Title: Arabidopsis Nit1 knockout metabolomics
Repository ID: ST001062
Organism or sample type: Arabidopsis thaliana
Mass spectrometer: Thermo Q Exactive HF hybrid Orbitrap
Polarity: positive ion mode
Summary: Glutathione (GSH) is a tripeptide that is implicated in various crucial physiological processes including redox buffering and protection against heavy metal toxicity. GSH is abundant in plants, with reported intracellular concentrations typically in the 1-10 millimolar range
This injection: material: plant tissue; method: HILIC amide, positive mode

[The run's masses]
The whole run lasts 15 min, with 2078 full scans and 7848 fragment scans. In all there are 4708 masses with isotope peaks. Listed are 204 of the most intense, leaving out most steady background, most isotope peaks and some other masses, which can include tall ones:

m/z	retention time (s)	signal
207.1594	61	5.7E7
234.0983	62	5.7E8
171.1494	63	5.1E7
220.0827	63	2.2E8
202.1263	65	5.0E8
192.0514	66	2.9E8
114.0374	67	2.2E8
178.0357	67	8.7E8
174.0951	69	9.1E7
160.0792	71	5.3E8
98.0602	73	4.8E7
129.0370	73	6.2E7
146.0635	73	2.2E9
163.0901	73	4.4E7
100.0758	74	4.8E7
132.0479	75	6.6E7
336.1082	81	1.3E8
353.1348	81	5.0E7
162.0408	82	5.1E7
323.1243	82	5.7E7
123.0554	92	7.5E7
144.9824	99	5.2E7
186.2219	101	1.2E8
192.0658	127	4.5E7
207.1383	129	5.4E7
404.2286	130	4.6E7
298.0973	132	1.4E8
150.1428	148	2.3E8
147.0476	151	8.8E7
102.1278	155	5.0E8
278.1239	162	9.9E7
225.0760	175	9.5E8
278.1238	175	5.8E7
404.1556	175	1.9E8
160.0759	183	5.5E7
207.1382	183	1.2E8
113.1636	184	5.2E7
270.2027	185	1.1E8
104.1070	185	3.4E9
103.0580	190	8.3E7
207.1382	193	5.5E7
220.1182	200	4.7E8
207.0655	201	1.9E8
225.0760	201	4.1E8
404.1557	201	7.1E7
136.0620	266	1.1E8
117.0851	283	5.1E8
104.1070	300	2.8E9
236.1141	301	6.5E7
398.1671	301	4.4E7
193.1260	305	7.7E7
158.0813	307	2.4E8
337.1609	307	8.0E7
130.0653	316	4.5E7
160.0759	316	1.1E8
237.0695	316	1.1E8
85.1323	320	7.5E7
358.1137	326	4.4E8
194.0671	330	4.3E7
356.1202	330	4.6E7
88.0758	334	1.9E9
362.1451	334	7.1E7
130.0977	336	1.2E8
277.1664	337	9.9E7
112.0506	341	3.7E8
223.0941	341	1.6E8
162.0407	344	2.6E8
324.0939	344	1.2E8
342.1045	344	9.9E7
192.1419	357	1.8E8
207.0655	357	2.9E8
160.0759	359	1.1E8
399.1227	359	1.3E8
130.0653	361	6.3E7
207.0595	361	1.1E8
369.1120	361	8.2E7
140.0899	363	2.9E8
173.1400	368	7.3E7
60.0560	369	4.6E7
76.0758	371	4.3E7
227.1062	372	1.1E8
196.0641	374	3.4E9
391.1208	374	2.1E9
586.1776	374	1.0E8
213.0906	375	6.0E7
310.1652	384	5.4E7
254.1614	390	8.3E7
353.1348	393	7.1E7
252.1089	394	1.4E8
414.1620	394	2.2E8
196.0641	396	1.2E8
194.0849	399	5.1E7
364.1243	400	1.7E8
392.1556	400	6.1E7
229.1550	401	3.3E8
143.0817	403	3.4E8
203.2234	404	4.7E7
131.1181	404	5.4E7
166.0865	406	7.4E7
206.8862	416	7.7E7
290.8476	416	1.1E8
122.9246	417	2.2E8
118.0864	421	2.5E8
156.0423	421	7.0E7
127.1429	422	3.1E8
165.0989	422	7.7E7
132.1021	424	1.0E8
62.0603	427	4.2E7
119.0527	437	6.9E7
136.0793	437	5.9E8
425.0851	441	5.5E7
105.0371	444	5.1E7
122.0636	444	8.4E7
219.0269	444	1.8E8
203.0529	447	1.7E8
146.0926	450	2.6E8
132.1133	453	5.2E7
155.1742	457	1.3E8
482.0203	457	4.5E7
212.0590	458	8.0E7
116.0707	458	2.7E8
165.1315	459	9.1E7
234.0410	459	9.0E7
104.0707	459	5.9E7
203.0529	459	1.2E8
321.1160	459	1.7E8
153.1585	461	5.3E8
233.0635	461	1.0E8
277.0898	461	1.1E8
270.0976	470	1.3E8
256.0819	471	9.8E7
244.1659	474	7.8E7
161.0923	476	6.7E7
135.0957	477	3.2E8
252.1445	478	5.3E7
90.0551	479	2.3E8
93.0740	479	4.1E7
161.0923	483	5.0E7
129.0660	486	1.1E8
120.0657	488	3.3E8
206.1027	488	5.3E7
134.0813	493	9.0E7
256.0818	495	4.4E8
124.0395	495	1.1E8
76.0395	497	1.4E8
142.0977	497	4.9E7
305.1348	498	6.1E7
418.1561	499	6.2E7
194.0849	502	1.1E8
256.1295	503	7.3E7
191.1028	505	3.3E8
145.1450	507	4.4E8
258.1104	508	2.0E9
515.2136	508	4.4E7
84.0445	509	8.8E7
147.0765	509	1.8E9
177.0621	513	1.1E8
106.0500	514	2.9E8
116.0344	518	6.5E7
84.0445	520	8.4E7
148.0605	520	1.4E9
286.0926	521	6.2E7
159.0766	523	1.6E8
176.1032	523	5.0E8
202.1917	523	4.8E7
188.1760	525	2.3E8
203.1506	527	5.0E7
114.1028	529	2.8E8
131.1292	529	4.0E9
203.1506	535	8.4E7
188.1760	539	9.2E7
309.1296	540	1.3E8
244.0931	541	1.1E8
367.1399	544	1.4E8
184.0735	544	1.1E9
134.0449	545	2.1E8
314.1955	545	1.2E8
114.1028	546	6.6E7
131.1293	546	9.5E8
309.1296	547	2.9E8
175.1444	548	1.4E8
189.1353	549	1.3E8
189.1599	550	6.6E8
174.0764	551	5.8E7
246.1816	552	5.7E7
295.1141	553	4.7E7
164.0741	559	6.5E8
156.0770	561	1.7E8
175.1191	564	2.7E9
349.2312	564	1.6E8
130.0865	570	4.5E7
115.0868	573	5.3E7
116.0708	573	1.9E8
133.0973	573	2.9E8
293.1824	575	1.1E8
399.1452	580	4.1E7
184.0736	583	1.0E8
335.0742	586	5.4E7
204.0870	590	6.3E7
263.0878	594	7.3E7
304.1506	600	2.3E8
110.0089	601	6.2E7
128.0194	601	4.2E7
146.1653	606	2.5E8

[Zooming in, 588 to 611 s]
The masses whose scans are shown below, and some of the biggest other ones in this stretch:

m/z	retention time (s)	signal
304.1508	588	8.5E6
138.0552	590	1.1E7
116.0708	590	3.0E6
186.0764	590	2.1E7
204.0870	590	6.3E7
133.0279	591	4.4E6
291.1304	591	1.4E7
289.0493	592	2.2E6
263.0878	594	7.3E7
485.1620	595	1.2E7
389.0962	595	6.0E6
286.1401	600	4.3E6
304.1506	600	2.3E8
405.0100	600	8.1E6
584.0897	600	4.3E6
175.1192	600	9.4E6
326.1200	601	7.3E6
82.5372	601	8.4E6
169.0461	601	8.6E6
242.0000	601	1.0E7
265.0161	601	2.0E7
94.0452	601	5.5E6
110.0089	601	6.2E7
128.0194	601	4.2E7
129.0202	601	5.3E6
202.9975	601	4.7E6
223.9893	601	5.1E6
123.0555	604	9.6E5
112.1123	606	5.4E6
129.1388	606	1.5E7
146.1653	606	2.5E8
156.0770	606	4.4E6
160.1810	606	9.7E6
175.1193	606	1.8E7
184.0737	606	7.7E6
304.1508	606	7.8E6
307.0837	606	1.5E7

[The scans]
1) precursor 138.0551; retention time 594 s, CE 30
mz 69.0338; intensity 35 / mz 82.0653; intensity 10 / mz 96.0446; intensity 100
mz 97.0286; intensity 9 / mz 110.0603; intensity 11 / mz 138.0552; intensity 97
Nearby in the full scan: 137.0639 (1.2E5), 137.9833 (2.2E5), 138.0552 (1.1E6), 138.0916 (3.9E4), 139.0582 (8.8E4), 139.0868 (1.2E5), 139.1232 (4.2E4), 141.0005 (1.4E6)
Ion formula C7H8NO2+; adduct and structure open. May be an in-source fragment. Confidence 1.00.
Peaks: 69.0338: C4H5O+; 82.0653: C5H8N+; 96.0446: C5H6NO+; 97.0286: C5H5O2+; 110.0603: C6H8NO+; 138.0552: C7H8NO2+ (precursor)

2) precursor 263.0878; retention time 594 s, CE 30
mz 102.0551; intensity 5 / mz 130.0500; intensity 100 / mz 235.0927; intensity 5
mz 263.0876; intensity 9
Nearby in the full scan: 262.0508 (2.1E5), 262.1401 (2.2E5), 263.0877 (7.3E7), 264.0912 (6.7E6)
C9H15N2O7+; most likely C9H14N2O7 as [M+H]+. No structure assigned. Confidence 0.98. Class: Carboxylic acids and derivatives.
Candidates for C9H14N2O7 [M+H]+, with the chance of each: O=CN(CCN(CC(=O)O)CC(=O)O)CC(=O)O (in silico) (0.21); something else (0.79)
Peaks: 102.0551: C4H8NO2+; 130.0500: C5H8NO3+; 235.0927: C8H15N2O6+; 263.0876: C9H15N2O7+ (precursor)

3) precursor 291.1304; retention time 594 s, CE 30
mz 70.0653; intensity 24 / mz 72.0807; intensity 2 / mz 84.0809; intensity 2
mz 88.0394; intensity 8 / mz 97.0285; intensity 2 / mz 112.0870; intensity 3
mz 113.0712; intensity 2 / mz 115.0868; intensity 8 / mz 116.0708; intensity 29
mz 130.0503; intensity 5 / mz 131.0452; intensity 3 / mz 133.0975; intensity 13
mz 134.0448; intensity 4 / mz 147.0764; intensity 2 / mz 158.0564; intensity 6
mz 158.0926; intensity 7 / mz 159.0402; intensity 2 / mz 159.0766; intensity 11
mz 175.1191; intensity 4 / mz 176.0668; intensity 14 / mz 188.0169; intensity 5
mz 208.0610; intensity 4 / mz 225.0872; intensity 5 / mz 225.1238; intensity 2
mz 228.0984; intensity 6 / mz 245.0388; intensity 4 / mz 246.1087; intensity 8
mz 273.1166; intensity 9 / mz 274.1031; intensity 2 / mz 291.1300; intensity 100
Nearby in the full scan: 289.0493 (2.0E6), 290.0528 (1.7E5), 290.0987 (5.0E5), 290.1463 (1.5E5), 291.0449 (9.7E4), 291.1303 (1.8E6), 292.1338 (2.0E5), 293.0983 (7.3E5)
Argininosuccinic acid, N=C(NCCCC(N)C(=O)O)NC(CC(=O)O)C(=O)O; C10H18N4O6, [M+H]+. No standard was run. Confidence 0.98. Class: Carboxylic acids and derivatives.
Candidates for C10H18N4O6 [M+H]+, with the chance of each: Argininosuccinic acid, N=C(NCCCC(N)C(=O)O)NC(CC(=O)O)C(=O)O (0.98); something else (0.02)
Peaks: 70.0653: C4H8N+; 72.0807: C4H10N+; 84.0809: C5H10N+; 88.0394: C3H6NO2+; 97.0285: C5H5O2+; 112.0870: C5H10N3+; 113.0712: C5H9N2O+; 115.0868: C5H11N2O+; 116.0708: C5H10NO2+ (*CCCC(N)C(=O)O); 130.0503: C5H8NO3+; 131.0452: C4H7N2O3+; 133.0975: C5H13N2O2+ (*NCCCC(N)C(=O)O); 134.0448: C4H8NO4+ (*NC(CC(=O)O)C(=O)O); 147.0764: C5H11N2O3+; 158.0564: C5H8N3O3+; 158.0926: C6H12N3O2+ (*C(=N)NCCCC(N)C(=O)O); 159.0402: C5H7N2O4+ (*C(=N)NC(CC(=O)O)C(=O)O); 159.0766: C6H11N2O3+; 175.1191: C6H15N4O2+ (*NC(=N)NCCCC(N)C(=O)O); 176.0668: C5H10N3O4+ (*NC(=N)NC(CC(=O)O)C(=O)O); 188.0169: C4H4N4O5+•; 228.0984: C9H14N3O4+; 246.1087: C9H16N3O5+; 274.1031: C10H16N3O6+; 291.1300: C10H19N4O6+ (precursor)

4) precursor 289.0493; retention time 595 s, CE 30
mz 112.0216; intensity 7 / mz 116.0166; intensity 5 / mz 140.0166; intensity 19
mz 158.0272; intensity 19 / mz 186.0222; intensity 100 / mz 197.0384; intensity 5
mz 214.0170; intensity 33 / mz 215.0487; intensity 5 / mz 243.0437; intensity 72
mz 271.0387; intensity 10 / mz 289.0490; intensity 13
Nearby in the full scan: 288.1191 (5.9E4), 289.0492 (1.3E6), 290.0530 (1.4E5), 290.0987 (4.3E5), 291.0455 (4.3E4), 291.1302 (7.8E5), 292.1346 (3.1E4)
C10H13N2O6S+; most likely C10H12N2O6S as [M+H]+. No structure assigned. Confidence 0.91. Class: Carboxylic acids and derivatives.
Peaks: 112.0216: C5H6NS+; 116.0166: C4H6NOS+; 140.0166: C6H6NOS+; 158.0272: C6H8NO2S+; 186.0222: C7H8NO3S+; 197.0384: C8H9N2O2S+; 214.0170: C8H8NO4S+; 215.0487: C8H11N2O3S+; 243.0437: C9H11N2O4S+; 271.0387: C10H11N2O5S+; 289.0490: C10H13N2O6S+ (precursor)

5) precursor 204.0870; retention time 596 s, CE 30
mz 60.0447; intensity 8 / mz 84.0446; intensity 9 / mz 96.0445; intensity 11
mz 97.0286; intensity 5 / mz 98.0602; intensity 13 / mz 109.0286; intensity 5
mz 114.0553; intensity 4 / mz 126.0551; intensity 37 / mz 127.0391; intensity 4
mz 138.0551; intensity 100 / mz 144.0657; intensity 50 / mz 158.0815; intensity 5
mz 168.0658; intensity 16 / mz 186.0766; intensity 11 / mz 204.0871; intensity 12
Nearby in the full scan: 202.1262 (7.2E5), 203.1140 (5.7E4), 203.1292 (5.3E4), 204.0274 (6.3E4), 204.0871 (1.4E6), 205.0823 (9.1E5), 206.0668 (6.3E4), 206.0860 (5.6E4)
[M+H-H2O]+ of N-acetylglucosamine (C8H15NO6); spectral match. CC(O)=NC1C(O)OC(CO)C(O)C1O The spectrum does not separate it from N-Acetyl-D-Mannosamine (CC(=O)NC(C=O)C(O)C(O)C(O)CO).
Peaks: 60.0447: C2H6NO+; 84.0446: C4H6NO+; 96.0445: C5H6NO+; 97.0286: C5H5O2+; 98.0602: C5H8NO+; 109.0286: C6H5O2+; 126.0551: C6H8NO2+; 127.0391: C6H7O3+; 138.0551: C7H8NO2+; 144.0657: C6H10NO3+; 168.0658: C8H10NO3+; 186.0766: C8H12NO4+; 204.0871: C8H14NO5+ (precursor)

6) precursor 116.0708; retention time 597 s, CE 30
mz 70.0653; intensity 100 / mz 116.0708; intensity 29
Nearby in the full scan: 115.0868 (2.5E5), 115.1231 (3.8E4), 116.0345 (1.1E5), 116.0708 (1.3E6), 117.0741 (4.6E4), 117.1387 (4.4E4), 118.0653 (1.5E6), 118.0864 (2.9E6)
Ion formula C5H10NO2+; adduct and structure open. Confidence 1.00. Class: Carboxylic acids and derivatives. May be an in-source fragment.
Peaks: 70.0653: C4H8N+; 116.0708: C5H10NO2+ (precursor)

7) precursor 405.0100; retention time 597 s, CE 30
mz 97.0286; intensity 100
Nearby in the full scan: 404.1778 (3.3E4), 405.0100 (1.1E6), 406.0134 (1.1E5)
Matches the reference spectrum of Uridine 5'-diphosphate. Formula C9H14N2O12P2, ion [M+H]+, structure O=c1nc(O)ccn1C1OC(COP(=O)(O)OP(=O)(O)O)C(O)C1O.
Peaks: 97.0286: C5H5O2+

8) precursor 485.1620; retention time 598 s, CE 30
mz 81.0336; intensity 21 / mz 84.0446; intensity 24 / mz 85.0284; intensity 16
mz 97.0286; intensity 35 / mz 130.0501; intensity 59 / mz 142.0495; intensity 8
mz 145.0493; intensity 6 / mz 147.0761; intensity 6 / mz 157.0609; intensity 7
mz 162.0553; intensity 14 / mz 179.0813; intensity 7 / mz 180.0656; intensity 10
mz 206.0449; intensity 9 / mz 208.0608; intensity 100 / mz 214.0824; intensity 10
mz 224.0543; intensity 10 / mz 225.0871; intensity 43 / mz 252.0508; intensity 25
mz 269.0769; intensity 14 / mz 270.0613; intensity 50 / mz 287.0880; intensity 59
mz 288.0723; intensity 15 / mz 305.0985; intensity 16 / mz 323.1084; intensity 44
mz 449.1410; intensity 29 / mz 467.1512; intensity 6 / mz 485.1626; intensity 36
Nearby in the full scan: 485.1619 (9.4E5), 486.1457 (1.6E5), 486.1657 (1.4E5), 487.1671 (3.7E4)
C17H29N2O14+; most likely C17H28N2O14 as [M+H]+. No structure assigned. Confidence 0.91.
Peaks: 81.0336: C5H5O+; 84.0446: C4H6NO+; 85.0284: C4H5O2+; 97.0286: C5H5O2+; 130.0501: C5H8NO3+; 142.0495: C6H8NO3+; 145.0493: C6H9O4+; 147.0761: C5H11N2O3+; 157.0609: C6H9N2O3+; 162.0553: C9H8NO2+; 179.0813: C9H11N2O2+; 180.0656: C9H10NO3+; 206.0449: C10H8NO4+; 208.0608: C10H10NO4+; 225.0871: C10H13N2O4+; 252.0508: C11H10NO6+; 287.0880: C11H15N2O7+; 288.0723: C11H14NO8+; 305.0985: C11H17N2O8+; 323.1084: C11H19N2O9+; 449.1410: C17H25N2O12+; 467.1512: C17H27N2O13+; 485.1626: C17H29N2O14+ (precursor)

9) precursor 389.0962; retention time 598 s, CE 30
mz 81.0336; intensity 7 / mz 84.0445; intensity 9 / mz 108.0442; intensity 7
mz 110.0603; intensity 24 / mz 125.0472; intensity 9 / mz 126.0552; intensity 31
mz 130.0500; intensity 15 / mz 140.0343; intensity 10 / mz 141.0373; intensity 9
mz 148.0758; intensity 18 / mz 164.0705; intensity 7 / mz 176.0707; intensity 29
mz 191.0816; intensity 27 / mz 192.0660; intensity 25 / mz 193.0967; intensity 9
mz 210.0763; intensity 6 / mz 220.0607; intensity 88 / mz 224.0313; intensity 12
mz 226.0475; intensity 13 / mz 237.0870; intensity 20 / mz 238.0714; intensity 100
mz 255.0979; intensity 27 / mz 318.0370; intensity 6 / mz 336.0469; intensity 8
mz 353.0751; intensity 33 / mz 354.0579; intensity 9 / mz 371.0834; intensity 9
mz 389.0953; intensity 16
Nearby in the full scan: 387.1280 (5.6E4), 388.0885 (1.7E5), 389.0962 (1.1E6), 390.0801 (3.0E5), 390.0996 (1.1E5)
C11H22N2O11P+; most likely C11H21N2O11P as [M+H]+. No structure assigned. Confidence 0.95.
Candidates for C11H21N2O11P [M+H]+, with the chance of each: NC(=O)CCC(NCC(=O)C(O)C(O)C(O)COP(=O)(O)O)C(=O)O (in silico) (0.11); NC(=O)CCC(N)C(=O)OCC(=O)C(O)C(O)C(O)COP(=O)(O)O (0.04); something else (0.85)
Peaks: 81.0336: C5H5O+; 84.0445: C4H6NO+; 108.0442: C6H6NO+; 110.0603: C6H8NO+; 126.0552: C6H8NO2+; 130.0500: C5H8NO3+; 140.0343: C6H6NO3+; 148.0758: C9H10NO+; 164.0705: C9H10NO2+; 176.0707: C10H10NO2+; 191.0816: C10H11N2O2+; 192.0660: C10H10NO3+; 193.0967: C10H13N2O2+; 210.0763: C10H12NO4+; 224.0313: C6H11NO6P+; 226.0475: C6H13NO6P+; 318.0370: C11H13NO8P+; 353.0751: C11H18N2O9P+; 354.0579: C11H17NO10P+; 389.0953: C11H22N2O11P+ (precursor)

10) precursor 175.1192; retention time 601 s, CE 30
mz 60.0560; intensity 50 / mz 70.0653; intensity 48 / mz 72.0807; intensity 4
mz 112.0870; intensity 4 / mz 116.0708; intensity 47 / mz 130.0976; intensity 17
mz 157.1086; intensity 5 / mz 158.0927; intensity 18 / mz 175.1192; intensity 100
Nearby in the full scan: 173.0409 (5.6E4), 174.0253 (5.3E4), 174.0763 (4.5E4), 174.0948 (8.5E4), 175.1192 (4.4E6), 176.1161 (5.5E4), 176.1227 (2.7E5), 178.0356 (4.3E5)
Level 2: Arginine | C6H14N4O2 | [M+H]+ | NC(N)=NCCCC(N)C(=O)O.
Peaks: 70.0653: C4H8N+; 72.0807: C4H10N+; 112.0870: C5H10N3+; 116.0708: C5H10NO2+ (*CCCC(N)C(=O)O); 130.0976: C5H12N3O+; 157.1086: C6H13N4O+; 158.0927: C6H12N3O2+; 175.1192: C6H15N4O2+ (precursor)

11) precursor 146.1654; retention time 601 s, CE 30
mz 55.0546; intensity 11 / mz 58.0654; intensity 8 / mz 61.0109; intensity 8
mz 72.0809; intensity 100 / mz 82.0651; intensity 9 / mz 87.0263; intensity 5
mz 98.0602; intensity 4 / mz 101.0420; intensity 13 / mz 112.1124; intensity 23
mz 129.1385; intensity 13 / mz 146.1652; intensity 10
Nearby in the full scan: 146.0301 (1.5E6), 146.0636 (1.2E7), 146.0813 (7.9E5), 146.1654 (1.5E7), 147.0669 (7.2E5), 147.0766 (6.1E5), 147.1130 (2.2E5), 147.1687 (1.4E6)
Neutral formula C7H19N3 ([M+H]+); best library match spermidine, SMILES NCCCCNCCCN. Compound class: Organic nitrogen compounds > Organonitrogen compounds.
Peaks: 55.0546: C4H7+; 58.0654: C3H8N+; 72.0809: C4H10N+ (*CCCCN); 129.1385: C7H17N2+; 146.1652: C7H20N3+ (precursor)

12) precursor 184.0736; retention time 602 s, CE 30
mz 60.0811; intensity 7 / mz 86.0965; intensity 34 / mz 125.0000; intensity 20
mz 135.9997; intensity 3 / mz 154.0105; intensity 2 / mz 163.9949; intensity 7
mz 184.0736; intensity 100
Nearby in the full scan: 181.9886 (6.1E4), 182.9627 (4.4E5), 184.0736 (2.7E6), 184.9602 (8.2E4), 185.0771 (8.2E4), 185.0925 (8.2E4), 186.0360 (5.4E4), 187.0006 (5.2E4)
Ion formula C5H15NO4P+; adduct and structure open. Confidence 1.00.
Peaks: 60.0811: C3H10N+; 86.0965: C5H12N+; 125.0000: C2H6O4P+; 184.0736: C5H15NO4P+ (precursor)

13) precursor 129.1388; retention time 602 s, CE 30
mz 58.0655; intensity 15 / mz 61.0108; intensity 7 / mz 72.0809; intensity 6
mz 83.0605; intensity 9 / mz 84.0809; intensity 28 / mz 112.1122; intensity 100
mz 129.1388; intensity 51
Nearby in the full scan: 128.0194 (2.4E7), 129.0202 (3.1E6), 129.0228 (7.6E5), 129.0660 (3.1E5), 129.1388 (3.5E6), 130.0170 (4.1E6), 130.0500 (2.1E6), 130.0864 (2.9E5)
Appears at about the same time as scan 11, and together they fit one molecule, C7H19N3, as [M+H]+ there and [M+H-NH3]+ here. That would make the ion C7H17N2+.
Candidates for C7H16N2 [M+H]+, with the chance of each: 3-pyrrolidin-1-ylpropan-1-amine, NCCCN1CCCC1 (0.23); something else (0.77)
Peaks: 58.0655: C3H8N+; 72.0809: C4H10N+; 84.0809: C5H10N+; 112.1122: C7H14N+; 129.1388: C7H17N2+ (precursor)

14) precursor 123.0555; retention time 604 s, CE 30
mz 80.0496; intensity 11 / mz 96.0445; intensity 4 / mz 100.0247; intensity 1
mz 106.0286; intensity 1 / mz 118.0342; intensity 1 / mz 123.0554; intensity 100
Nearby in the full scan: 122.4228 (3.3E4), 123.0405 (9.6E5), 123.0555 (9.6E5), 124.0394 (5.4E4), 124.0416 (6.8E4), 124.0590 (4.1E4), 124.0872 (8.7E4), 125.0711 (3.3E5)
Nicotinamide, NC(=O)c1cccnc1; C6H6N2O, [M+H]+. No standard was run. Confidence 0.91. Class: Pyridines and derivatives.
Candidates for C6H6N2O [M+H]+, with the chance of each: Nicotinamide, NC(=O)c1cccnc1 (0.91); something else (0.09)
Peaks: 80.0496: C5H6N+; 96.0445: C5H6NO+; 106.0286: C6H4NO+; 123.0554: C6H7N2O+ (precursor)

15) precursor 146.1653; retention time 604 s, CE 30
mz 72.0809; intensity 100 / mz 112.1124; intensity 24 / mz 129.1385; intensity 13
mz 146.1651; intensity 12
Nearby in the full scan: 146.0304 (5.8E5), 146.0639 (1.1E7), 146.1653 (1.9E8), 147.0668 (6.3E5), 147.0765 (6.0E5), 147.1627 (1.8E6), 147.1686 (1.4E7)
C7H19N3, seen as [M+H]+. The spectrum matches spermidine, C(CN)CNCCCCN (MSI level 2).
Peaks: 72.0809: C4H10N+ (*CCCCN); 129.1385: C7H17N2+; 146.1651: C7H20N3+ (precursor)

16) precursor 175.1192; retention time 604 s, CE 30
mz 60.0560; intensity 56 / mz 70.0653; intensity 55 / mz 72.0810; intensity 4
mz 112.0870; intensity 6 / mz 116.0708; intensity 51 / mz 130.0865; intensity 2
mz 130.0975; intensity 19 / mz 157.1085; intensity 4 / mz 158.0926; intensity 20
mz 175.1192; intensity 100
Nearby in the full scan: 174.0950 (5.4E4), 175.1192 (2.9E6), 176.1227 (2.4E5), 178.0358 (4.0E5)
Arginine, C6H14N4O2, [M+H]+, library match (level 2). SMILES C(N)(CCCN=C(N)N)C(=O)O Isomers are not excluded. (Carboxylic acids and derivatives).
Peaks: 70.0653: C4H8N+; 72.0810: C4H10N+; 112.0870: C5H10N3+; 116.0708: C5H10NO2+ (*CCCC(N)C(=O)O); 130.0975: C5H12N3O+; 157.1085: C6H13N4O+; 158.0926: C6H12N3O2+; 175.1192: C6H15N4O2+ (precursor)

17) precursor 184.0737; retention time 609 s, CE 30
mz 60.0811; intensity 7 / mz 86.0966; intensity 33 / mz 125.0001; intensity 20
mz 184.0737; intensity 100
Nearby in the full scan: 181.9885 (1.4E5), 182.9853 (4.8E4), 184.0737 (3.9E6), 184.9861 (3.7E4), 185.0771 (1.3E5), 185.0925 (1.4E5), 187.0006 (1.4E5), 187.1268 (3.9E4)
Ion formula C5H15NO4P+; adduct and structure open. Confidence 1.00.
Peaks: 60.0811: C3H10N+; 86.0966: C5H12N+; 125.0001: C2H6O4P+; 184.0737: C5H15NO4P+ (precursor)

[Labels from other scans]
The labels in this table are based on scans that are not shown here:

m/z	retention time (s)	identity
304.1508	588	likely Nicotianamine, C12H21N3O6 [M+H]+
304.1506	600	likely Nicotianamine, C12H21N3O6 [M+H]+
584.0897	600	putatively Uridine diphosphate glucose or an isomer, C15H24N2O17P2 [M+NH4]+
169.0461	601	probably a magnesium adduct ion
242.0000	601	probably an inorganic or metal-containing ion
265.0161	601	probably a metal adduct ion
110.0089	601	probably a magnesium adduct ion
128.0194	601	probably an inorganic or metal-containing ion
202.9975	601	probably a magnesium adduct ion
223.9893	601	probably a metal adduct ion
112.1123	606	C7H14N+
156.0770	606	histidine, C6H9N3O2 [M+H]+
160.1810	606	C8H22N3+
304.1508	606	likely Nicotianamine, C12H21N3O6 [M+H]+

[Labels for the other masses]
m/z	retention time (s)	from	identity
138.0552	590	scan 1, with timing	C7H8NO2+, probably an in-source fragment of the molecule that gives 204.0870 (putatively N-acetylglucosamine or an isomer)
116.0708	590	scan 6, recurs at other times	C5H10NO2+ (perhaps background, or a peak's tail)
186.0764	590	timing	probably [M+H-2H2O]+ of the molecule that gives 204.0870 (putatively N-acetylglucosamine or an isomer)
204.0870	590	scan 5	putatively N-acetylglucosamine or an isomer, C8H15NO6 [M+H-H2O]+
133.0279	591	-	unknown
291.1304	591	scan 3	Argininosuccinic acid, C10H18N4O6 [M+H]+
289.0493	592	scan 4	probably C10H12N2O6S [M+H]+
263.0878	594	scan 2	probably C9H14N2O7 [M+H]+
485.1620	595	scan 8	probably C17H28N2O14 [M+H]+
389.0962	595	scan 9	probably C11H21N2O11P [M+H]+
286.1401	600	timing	probably [M+H-H2O]+ of the molecule that gives 304.1506 (likely Nicotianamine)
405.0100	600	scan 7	putatively Uridine 5'-diphosphate, C9H14N2O12P2 [M+H]+
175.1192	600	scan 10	putatively Arginine, C6H14N4O2 [M+H]+
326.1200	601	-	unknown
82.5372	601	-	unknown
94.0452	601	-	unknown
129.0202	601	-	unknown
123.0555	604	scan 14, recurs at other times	Nicotinamide, C6H6N2O [M+H]+ (perhaps background, or a peak's tail)
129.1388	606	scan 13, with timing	probably [M+H-NH3]+ of the molecule that gives 146.1653 (putatively spermidine)
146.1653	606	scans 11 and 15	putatively spermidine, C7H19N3 [M+H]+
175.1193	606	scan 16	putatively Arginine, C6H14N4O2 [M+H]+
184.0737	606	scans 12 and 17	C5H15NO4P+
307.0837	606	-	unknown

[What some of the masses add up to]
- At 590 s, 3 masses probably come from one molecule, putatively N-acetylglucosamine or an isomer (C8H15NO6): 204.0870 [M+H-H2O]+, 186.0764 [M+H-2H2O]+ and 138.0552 fragment.
- At 600 s, 2 masses probably come from one molecule, likely Nicotianamine (C12H21N3O6): 304.1506 [M+H]+ and 286.1401 [M+H-H2O]+.
- At 606 s, 2 masses probably come from one molecule, putatively spermidine (C7H19N3): 146.1653 [M+H]+ and 129.1388 [M+H-NH3]+.